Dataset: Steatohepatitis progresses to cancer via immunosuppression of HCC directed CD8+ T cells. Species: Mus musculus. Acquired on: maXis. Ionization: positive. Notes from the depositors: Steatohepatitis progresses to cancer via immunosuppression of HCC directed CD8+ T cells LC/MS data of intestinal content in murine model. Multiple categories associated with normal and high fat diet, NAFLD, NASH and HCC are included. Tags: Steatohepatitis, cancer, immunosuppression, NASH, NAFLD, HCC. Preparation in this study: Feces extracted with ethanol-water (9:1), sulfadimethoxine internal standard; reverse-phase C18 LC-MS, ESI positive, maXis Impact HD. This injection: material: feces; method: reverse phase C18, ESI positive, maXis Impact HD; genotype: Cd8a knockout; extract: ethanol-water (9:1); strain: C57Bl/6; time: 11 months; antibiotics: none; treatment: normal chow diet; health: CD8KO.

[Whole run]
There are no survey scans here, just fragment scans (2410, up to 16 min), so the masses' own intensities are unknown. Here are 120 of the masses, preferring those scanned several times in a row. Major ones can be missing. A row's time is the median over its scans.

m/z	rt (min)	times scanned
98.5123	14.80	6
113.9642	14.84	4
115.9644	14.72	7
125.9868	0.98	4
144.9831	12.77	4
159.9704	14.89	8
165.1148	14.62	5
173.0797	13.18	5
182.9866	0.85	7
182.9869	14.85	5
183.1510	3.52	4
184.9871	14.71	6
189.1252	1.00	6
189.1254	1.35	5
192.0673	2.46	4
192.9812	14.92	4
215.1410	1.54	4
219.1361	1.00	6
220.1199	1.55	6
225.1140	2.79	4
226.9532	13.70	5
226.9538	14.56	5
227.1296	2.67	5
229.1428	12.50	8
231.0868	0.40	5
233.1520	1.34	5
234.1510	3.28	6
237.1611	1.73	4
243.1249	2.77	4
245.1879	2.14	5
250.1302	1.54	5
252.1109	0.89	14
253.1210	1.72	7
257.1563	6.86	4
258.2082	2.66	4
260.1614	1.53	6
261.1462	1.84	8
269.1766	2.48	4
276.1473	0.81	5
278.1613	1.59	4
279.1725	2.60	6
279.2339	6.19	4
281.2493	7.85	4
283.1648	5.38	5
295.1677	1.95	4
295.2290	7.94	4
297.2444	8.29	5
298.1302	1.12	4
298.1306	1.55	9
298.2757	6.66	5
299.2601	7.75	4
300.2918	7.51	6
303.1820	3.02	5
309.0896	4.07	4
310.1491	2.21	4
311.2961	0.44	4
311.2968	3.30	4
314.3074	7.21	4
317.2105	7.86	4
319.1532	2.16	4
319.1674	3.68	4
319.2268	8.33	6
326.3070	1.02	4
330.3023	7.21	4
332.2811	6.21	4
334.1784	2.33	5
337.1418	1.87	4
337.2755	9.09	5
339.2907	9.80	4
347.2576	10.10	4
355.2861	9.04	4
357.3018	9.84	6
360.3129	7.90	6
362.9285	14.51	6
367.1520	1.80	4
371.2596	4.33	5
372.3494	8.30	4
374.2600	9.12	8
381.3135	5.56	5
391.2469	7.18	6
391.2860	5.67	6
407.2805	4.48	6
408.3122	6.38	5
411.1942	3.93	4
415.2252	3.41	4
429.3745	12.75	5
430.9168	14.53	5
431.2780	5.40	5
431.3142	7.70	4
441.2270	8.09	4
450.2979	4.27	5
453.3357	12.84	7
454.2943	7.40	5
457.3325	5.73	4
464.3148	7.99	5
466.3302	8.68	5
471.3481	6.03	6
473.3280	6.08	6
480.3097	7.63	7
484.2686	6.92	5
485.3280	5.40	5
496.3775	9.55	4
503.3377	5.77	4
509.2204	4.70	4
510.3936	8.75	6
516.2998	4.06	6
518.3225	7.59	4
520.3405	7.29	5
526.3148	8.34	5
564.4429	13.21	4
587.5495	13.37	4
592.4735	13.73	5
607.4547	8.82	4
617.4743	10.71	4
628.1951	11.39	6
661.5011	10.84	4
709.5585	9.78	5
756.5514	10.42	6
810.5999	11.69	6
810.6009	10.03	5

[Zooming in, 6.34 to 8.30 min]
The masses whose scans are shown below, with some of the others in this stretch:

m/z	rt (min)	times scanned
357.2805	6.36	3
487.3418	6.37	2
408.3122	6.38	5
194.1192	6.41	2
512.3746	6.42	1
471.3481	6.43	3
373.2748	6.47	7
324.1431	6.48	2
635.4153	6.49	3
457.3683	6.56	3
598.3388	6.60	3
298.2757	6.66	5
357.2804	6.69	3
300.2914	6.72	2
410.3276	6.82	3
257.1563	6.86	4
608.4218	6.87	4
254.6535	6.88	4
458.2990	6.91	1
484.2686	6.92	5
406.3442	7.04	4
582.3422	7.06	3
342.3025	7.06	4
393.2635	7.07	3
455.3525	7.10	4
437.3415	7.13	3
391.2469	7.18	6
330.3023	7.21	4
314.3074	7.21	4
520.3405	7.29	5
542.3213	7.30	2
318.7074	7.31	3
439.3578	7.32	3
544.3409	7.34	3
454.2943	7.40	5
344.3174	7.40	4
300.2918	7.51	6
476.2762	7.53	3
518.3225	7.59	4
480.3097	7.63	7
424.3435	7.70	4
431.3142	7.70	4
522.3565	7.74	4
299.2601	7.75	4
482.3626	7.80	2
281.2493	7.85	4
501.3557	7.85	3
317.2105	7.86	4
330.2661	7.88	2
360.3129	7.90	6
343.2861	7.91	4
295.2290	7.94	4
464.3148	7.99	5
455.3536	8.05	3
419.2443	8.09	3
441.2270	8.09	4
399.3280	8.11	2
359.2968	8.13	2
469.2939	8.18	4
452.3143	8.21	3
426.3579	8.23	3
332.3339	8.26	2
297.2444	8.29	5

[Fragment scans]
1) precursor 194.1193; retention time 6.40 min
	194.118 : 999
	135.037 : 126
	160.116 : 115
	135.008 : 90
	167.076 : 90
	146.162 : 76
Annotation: Tentative composition C11H16NO2+. A better scan would help confirm this.

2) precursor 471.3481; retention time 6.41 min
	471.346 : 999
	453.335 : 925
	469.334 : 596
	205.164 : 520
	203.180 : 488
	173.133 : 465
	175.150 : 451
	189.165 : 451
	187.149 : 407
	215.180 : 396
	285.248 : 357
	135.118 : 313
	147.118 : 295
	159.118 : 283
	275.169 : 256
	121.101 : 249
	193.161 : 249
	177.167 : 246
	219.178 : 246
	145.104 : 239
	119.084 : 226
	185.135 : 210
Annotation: C30H47O4+; most likely C30H46O4 as [M+H]+. No structure assigned. (p = 0.81).
Possible structures for C30H46O4 [M+H]+ (probability): 18% C=C(C)C1CCC2(C(=O)O)CCC3(C)C(CCC4C5(C)CCC(=O)C(C)(C)C5C(O)CC43C)C12; 82% none of these
Fragment ions: 119.084: C9H11+; 121.101: C9H13+; 135.118: C10H15+; 147.118: C11H15+; 159.118: C12H15+; 173.133: C13H17+; 175.150: C13H19+; 185.135: C14H17+; 187.149: C14H19+; 189.165: C14H21+; 193.161: C13H21O+; 203.180: C15H23+; 215.180: C16H23+; 453.335: C30H45O3+; 471.346: precursor

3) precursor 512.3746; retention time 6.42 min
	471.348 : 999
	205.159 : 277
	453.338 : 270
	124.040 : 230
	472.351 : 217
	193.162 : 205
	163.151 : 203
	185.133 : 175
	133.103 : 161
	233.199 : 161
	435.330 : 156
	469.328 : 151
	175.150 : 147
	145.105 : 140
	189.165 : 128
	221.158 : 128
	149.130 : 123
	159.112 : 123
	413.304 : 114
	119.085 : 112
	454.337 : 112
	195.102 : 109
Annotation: Composition C32H50NO4+; not identified further. Another ion of the same compound would help confirm this. (p = 0.95).
Fragment ions: 119.085: C9H11+; 124.040: C6H6NO2+; 133.103: C10H13+; 175.150: C13H19+; 185.133: C14H17+; 189.165: C14H21+; 193.162: C13H21O+; 195.102: C11H15O3+; 205.159: C14H21O+; 413.304: C27H41O3+; 435.330: C30H43O2+; 453.338: C30H45O3+; 454.337: C29H44NO3+; 469.328: C30H45O4+; 471.348: C30H47O4+

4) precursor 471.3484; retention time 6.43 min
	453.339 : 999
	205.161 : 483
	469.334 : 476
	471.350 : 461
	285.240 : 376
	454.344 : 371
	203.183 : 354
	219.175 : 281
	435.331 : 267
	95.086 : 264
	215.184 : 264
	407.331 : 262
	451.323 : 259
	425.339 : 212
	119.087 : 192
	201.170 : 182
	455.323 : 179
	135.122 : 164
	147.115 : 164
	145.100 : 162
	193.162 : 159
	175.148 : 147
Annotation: C30H47O4+; most likely C30H46O4 as [M+H]+. No structure assigned. (p = 0.80).
Possible structures for C30H46O4 [M+H]+ (probability): 18% C=C(C)C1CCC2(C(=O)O)CCC3(C)C(CCC4C5(C)CCC(=O)C(C)(C)C5C(O)CC43C)C12; 82% none of these
Fragment ions: 95.086: C7H11+; 119.087: C9H11+; 145.100: C11H13+; 175.148: C13H19+; 205.161: C14H21O+; 219.175: C15H23O+; 285.240: C17H33O3+; 407.331: C29H43O+; 425.339: C29H45O2+; 435.331: C30H43O2+; 453.339: C30H45O3+; 471.350: precursor

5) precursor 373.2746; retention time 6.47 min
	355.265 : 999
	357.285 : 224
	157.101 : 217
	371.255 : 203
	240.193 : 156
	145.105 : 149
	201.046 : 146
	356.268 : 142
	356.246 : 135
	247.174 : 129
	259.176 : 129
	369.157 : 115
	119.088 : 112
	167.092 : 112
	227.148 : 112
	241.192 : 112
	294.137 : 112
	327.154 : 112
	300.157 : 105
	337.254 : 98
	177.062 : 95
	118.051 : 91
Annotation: Tentative composition C24H37O3+.

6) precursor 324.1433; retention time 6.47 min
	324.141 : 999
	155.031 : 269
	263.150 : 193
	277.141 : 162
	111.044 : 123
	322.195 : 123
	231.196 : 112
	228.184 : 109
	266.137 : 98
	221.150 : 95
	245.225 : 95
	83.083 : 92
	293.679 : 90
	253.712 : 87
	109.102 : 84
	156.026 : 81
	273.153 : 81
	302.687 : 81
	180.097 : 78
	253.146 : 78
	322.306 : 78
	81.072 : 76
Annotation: Small ions: 109.102 C8H13+.

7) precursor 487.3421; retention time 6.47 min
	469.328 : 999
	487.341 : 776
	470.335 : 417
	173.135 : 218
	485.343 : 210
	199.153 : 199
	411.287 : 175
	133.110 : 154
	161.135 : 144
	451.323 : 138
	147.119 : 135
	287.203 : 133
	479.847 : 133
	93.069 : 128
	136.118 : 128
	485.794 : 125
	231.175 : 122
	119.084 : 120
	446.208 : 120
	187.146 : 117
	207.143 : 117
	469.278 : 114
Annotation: Tentative composition C30H47O5+. (p = 0.67).
Possible structures for C30H46O5 [M+H]+ (probability): 10% actinidic acid, C=C1CCC2(C(=O)O)CCC3(C)C(=CCC4C5(C)CC(O)C(O)C(C)(CO)C5CCC43C)C2C1C; 4% CC(C)=CC1CC(C)(O)C2C(CC3(C)C4CC=C5C(CC(O)C(O)C5(C)C)C4(C)C(=O)CC23C)O1; 86% none of these
Fragment ions: 93.069: C7H9+; 119.084: C9H11+; 161.135: C12H17+; 173.135: C13H17+; 231.175: C16H23O+; 287.203: C19H27O2+; 411.287: C27H39O3+; 451.323: C30H43O3+; 469.328: C30H45O4+; 487.341: precursor

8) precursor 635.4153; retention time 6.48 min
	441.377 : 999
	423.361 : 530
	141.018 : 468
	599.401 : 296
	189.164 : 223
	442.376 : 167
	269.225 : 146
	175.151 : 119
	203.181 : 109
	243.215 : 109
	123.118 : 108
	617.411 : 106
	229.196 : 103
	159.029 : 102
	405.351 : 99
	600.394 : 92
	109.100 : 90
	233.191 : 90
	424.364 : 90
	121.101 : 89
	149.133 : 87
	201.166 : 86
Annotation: C36H59O9+; most likely C36H58O9 as [M+H]+. No structure assigned. (p = 0.71).
Fragment ions: 109.100: C8H13+; 121.101: C9H13+; 123.118: C9H15+; 141.018: C6H5O4+; 149.133: C11H17+; 159.029: C6H7O5+; 189.164: C14H21+; 201.166: C15H21+; 203.181: C15H23+; 229.196: C17H25+; 233.191: C16H25O+; 269.225: C20H29+; 405.351: C30H45+; 423.361: C30H47O+; 441.377: C30H49O2+; 599.401: C36H55O7+; 617.411: C36H57O8+

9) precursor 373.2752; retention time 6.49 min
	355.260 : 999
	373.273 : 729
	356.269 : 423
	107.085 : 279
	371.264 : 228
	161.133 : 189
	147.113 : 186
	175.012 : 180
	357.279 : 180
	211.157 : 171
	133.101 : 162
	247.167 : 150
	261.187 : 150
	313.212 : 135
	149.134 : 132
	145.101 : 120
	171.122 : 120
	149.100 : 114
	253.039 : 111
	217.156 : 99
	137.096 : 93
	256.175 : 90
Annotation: Tentative composition C24H37O3+.

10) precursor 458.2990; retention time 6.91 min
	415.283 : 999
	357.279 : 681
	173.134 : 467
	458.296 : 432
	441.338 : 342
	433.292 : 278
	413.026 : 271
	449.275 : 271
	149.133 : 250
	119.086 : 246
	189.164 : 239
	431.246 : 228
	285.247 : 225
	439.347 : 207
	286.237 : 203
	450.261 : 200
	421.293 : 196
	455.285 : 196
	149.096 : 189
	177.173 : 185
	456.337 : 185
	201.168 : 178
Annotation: Not annotated.

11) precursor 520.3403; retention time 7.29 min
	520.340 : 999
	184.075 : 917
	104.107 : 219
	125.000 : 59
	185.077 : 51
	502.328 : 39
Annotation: Fragments are those of a lysophosphatidylcholine. Mass fits LPC 18:2, C26H50NO7P, as [M+H]+.
Fragment ions: 104.107: C5H14NO+; 125.000: C2H6O4P+; 502.328: C26H49NO6P+; 520.340: precursor

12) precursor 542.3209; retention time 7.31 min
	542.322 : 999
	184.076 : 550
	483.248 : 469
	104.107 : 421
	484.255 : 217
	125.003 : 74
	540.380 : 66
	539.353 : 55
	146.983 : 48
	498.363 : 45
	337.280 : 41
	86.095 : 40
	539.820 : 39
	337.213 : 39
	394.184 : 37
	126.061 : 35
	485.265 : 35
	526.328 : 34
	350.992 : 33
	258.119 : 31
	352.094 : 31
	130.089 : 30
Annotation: Appears at about the same time as scan 11, and the two masses fit one molecule, C26H50NO7P, as [M+H]+ there and [M+Na]+ here. The ion is then C26H50NNaO7P+.
Fragment ions: 104.107: C5H14NO+; 146.983: C2H5NaO4P+; 184.076: C12H10NO+; 337.213: C16H34O5P+; 483.248: C23H41NaO7P+; 485.265: C23H43NaO7P+; 542.322: precursor

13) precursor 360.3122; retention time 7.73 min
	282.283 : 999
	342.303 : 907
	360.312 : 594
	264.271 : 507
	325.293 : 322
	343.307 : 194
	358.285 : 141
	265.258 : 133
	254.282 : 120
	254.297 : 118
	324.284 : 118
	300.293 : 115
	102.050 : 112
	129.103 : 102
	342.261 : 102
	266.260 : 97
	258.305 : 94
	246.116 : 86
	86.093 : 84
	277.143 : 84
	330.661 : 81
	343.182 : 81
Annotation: Composition C20H42NO4+; not identified further. (p = 0.96).
Fragment ions: 264.271: C18H34N+; 282.283: C18H36NO+; 300.293: C18H38NO2+; 342.303: C20H40NO3+; 360.312: precursor

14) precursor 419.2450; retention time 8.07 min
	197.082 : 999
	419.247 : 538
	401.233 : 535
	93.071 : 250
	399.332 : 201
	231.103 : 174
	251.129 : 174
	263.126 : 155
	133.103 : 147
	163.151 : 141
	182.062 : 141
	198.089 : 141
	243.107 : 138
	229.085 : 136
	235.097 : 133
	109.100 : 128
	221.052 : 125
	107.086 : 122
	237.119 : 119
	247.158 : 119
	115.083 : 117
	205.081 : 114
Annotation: Tentative composition C24H35O6+. (p = 0.59).
Possible structures for C24H34O6 [M+H]+ (probability): 10% COc1cc(OC)c2c(c1)C(CCCCCC1CCCC3(CCC(C)O3)O1)OC2=O; 4% COc1c(O)c(C)c(CC=C(C)CCC=C(C)CC2CC(C)C(=O)O2)c(O)c1OC (in silico); 86% none of these
Fragment ions: 93.071: C7H9+; 107.086: C8H11+; 109.100: C8H13+; 133.103: C10H13+; 197.082: C10H13O4+; 229.085: C14H13O3+; 231.103: C14H15O3+; 235.097: C13H15O4+; 251.129: C14H19O4+; 263.126: C15H19O4+; 401.233: C24H33O5+; 419.247: precursor

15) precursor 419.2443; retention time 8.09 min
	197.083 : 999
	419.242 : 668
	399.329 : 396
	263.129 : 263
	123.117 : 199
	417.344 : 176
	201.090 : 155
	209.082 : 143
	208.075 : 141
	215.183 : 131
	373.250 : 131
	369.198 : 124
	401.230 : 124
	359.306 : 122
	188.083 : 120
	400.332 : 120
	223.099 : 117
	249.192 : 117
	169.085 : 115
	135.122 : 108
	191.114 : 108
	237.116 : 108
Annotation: Tentative composition C24H35O6+. (p = 0.57).
Fragment ions: 123.117: C9H15+; 169.085: C9H13O3+; 197.083: C10H13O4+; 201.090: C13H13O2+; 209.082: C11H13O4+; 223.099: C12H15O4+; 263.129: C15H19O4+; 401.230: C24H33O5+; 419.242: precursor

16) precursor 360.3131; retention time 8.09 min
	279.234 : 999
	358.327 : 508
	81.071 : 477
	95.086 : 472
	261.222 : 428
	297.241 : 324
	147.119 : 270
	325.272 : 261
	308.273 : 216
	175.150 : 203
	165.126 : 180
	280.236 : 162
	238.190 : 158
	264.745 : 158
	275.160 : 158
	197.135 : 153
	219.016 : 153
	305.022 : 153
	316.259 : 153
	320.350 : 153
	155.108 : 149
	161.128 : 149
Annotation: C20H42NO4+; most likely C20H38O4 as [M+NH4]+. No structure assigned. A better scan would help confirm this. (p = 0.82).
Fragment ions: 81.071: C6H9+; 95.086: C7H11+; 155.108: C9H15O2+; 175.150: C13H19+; 261.222: C18H29O+; 279.234: C18H31O2+; 297.241: C18H33O3+; 325.272: C20H37O3+

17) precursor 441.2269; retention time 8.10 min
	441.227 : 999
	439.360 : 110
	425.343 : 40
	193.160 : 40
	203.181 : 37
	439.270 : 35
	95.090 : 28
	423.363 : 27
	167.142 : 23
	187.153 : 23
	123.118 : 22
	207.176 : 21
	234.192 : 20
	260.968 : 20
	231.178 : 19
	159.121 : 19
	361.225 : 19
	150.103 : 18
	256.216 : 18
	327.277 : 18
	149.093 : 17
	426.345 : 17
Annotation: Tentative composition C24H34NaO6+. A better scan would help confirm this.

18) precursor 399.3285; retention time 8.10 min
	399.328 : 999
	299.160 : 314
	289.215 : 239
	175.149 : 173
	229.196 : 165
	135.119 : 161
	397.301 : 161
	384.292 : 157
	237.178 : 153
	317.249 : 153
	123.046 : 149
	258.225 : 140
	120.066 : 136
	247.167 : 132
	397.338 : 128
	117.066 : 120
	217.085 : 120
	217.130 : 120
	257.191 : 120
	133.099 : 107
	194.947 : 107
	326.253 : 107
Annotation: Composition C27H43O2+; not identified further. A better scan would help confirm this.

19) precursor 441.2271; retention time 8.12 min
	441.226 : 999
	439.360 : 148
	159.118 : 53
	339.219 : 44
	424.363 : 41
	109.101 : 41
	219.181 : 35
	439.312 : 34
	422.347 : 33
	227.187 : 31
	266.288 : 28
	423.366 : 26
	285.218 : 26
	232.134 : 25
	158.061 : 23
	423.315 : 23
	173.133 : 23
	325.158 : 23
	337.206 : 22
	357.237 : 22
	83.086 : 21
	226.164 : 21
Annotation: Tentative composition C24H34NaO6+. A better scan would help confirm this.

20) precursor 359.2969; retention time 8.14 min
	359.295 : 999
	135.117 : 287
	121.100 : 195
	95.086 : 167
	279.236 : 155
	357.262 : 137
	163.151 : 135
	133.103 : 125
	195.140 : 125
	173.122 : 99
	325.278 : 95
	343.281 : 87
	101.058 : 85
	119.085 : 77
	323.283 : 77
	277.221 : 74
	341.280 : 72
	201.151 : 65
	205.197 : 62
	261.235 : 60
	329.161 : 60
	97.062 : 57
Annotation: Tentative composition C24H39O2+.

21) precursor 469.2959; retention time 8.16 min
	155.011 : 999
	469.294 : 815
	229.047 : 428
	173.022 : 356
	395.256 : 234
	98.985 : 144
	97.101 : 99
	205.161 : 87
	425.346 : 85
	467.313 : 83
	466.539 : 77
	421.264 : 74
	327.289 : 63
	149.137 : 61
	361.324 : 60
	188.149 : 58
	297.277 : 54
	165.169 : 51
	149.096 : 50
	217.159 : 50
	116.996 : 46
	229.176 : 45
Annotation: Probably LPG O-16:1, C22H45O8P, as [M+H]+. (p = 0.87).
Fragment ions: 97.101: C7H13+; 98.985: H4O4P+; 149.096: C10H13O+; 155.011: C3H8O5P+; 173.022: C3H10O6P+; 205.161: C14H21O+; 217.159: C15H21O+; 229.047: C6H14O7P+; 297.277: C19H37O2+; 327.289: C20H39O3+; 395.256: C19H40O6P+; 469.294: precursor

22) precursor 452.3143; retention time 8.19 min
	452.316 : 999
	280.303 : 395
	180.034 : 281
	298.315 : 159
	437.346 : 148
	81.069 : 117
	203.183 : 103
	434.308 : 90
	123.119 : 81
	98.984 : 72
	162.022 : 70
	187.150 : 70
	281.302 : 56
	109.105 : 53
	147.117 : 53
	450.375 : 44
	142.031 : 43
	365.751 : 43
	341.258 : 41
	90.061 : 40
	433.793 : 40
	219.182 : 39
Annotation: Probably LPE O-17:1, C22H46NO6P, as [M+H]+. A better scan would help confirm this. (p = 0.70).
Fragment ions: 81.069: C6H9+; 98.984: H4O4P+; 147.117: C11H15+; 187.150: C14H19+; 203.183: C15H23+; 280.303: C19H38N+; 298.315: C19H40NO+; 434.308: C22H45NO5P+; 452.316: precursor

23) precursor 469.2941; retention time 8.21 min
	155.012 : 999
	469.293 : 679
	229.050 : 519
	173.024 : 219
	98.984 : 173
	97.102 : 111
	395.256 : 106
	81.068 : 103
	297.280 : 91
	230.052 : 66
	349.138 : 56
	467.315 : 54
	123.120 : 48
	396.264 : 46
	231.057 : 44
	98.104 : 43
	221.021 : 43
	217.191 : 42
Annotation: Probably LPG O-16:1, C22H45O8P, as [M+H]+. (p = 0.89).
Fragment ions: 81.068: C6H9+; 97.102: C7H13+; 98.984: H4O4P+; 221.021: C7H10O6P+; 297.280: C19H37O2+; 395.256: C19H40O6P+; 469.293: precursor

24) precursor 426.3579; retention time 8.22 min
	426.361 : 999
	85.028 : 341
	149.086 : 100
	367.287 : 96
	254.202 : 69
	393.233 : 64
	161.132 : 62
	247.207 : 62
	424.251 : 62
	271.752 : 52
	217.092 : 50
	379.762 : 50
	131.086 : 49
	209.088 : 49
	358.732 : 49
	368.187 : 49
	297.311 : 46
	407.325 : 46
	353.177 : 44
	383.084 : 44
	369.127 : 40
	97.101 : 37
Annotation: Tentative composition C25H48NO4+.

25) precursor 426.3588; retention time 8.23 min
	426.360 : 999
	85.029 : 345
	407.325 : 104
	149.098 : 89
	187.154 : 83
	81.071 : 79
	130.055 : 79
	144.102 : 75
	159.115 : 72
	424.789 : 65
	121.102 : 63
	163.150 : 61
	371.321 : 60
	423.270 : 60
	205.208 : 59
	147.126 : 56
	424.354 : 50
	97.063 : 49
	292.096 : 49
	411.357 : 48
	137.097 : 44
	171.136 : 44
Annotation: Tentative composition C25H48NO4+.

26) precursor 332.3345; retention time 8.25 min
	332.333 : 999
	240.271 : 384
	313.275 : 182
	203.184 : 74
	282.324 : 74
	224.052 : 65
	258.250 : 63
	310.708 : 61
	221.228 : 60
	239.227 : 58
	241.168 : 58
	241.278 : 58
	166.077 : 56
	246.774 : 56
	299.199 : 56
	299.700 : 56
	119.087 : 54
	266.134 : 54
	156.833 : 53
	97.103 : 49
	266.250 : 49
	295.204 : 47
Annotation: [M]+ of C23H42N; a weak lead is Benzyl-dimethyl-tetradecylammonium, CCCCCCCCCCCCCC[N+](C)(C)Cc1ccccc1 or something close to it.

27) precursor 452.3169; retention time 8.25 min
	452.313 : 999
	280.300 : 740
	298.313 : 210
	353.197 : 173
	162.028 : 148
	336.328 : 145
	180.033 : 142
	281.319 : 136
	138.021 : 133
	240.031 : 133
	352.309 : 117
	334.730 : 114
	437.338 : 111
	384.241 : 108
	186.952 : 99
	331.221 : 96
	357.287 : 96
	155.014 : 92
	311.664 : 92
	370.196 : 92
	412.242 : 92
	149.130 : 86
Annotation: Tentative composition C22H47NO6P+. A better scan would help confirm this.

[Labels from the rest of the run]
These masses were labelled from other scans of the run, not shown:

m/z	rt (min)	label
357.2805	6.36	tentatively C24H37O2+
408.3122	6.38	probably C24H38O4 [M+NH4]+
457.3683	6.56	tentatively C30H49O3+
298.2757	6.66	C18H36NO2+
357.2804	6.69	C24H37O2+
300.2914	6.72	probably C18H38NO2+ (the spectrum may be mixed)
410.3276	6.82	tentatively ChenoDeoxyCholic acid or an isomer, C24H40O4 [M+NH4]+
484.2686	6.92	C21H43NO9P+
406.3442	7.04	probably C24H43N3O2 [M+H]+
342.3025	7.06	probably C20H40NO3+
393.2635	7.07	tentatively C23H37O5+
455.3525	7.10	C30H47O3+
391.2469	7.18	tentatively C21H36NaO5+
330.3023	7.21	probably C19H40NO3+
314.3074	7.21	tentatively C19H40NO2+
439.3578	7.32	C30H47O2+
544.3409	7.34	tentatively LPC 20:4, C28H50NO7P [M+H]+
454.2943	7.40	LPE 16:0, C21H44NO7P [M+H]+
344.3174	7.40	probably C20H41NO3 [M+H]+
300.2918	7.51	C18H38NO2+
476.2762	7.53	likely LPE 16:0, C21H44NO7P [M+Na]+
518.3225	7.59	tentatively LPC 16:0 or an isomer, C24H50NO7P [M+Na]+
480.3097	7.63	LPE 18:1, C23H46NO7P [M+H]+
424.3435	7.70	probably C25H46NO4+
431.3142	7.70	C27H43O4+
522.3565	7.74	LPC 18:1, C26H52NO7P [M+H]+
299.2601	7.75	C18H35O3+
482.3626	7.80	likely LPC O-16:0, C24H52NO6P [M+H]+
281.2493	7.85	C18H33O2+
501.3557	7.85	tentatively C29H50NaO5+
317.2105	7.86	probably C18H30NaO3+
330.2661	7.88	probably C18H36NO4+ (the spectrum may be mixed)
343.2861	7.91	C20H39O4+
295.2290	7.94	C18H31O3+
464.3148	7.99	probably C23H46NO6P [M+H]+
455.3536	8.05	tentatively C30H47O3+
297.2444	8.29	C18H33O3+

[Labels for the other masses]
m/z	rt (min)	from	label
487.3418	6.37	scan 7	tentatively C30H47O5+
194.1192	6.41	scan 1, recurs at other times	tentatively C11H16NO2+ (perhaps background, or a peak's tail)
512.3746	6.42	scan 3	probably C32H50NO4+
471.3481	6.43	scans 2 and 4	probably C30H46O4 [M+H]+
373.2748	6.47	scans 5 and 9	tentatively C24H37O3+
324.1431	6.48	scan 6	unknown
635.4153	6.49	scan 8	probably C36H58O9 [M+H]+
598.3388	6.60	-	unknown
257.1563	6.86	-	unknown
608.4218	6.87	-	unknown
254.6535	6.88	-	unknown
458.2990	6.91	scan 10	unknown
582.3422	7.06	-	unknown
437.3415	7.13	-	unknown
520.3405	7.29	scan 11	LPC 18:2, C26H50NO7P [M+H]+
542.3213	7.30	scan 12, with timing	probably [M+Na]+ of the molecule that gives 520.3405 (LPC 18:2)
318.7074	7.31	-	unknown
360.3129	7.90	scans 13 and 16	probably C20H38O4 [M+NH4]+
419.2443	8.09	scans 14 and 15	tentatively C24H35O6+
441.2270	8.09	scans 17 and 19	tentatively C24H34NaO6+
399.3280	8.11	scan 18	probably C27H43O2+
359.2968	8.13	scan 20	tentatively C24H39O2+
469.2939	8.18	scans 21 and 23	likely LPG O-16:1, C22H45O8P [M+H]+
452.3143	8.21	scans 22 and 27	likely LPE O-17:1, C22H46NO6P [M+H]+
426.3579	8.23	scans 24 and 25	tentatively C25H48NO4+
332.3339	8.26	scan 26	tentatively Benzyl-dimethyl-tetradecylammonium or an isomer, C23H42N [M]+, usually a lab contaminant

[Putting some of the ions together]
- At 7.29 min, 2 masses probably come from one molecule, LPC 18:2 (C26H50NO7P): 520.3405 [M+H]+ and 542.3213 [M+Na]+.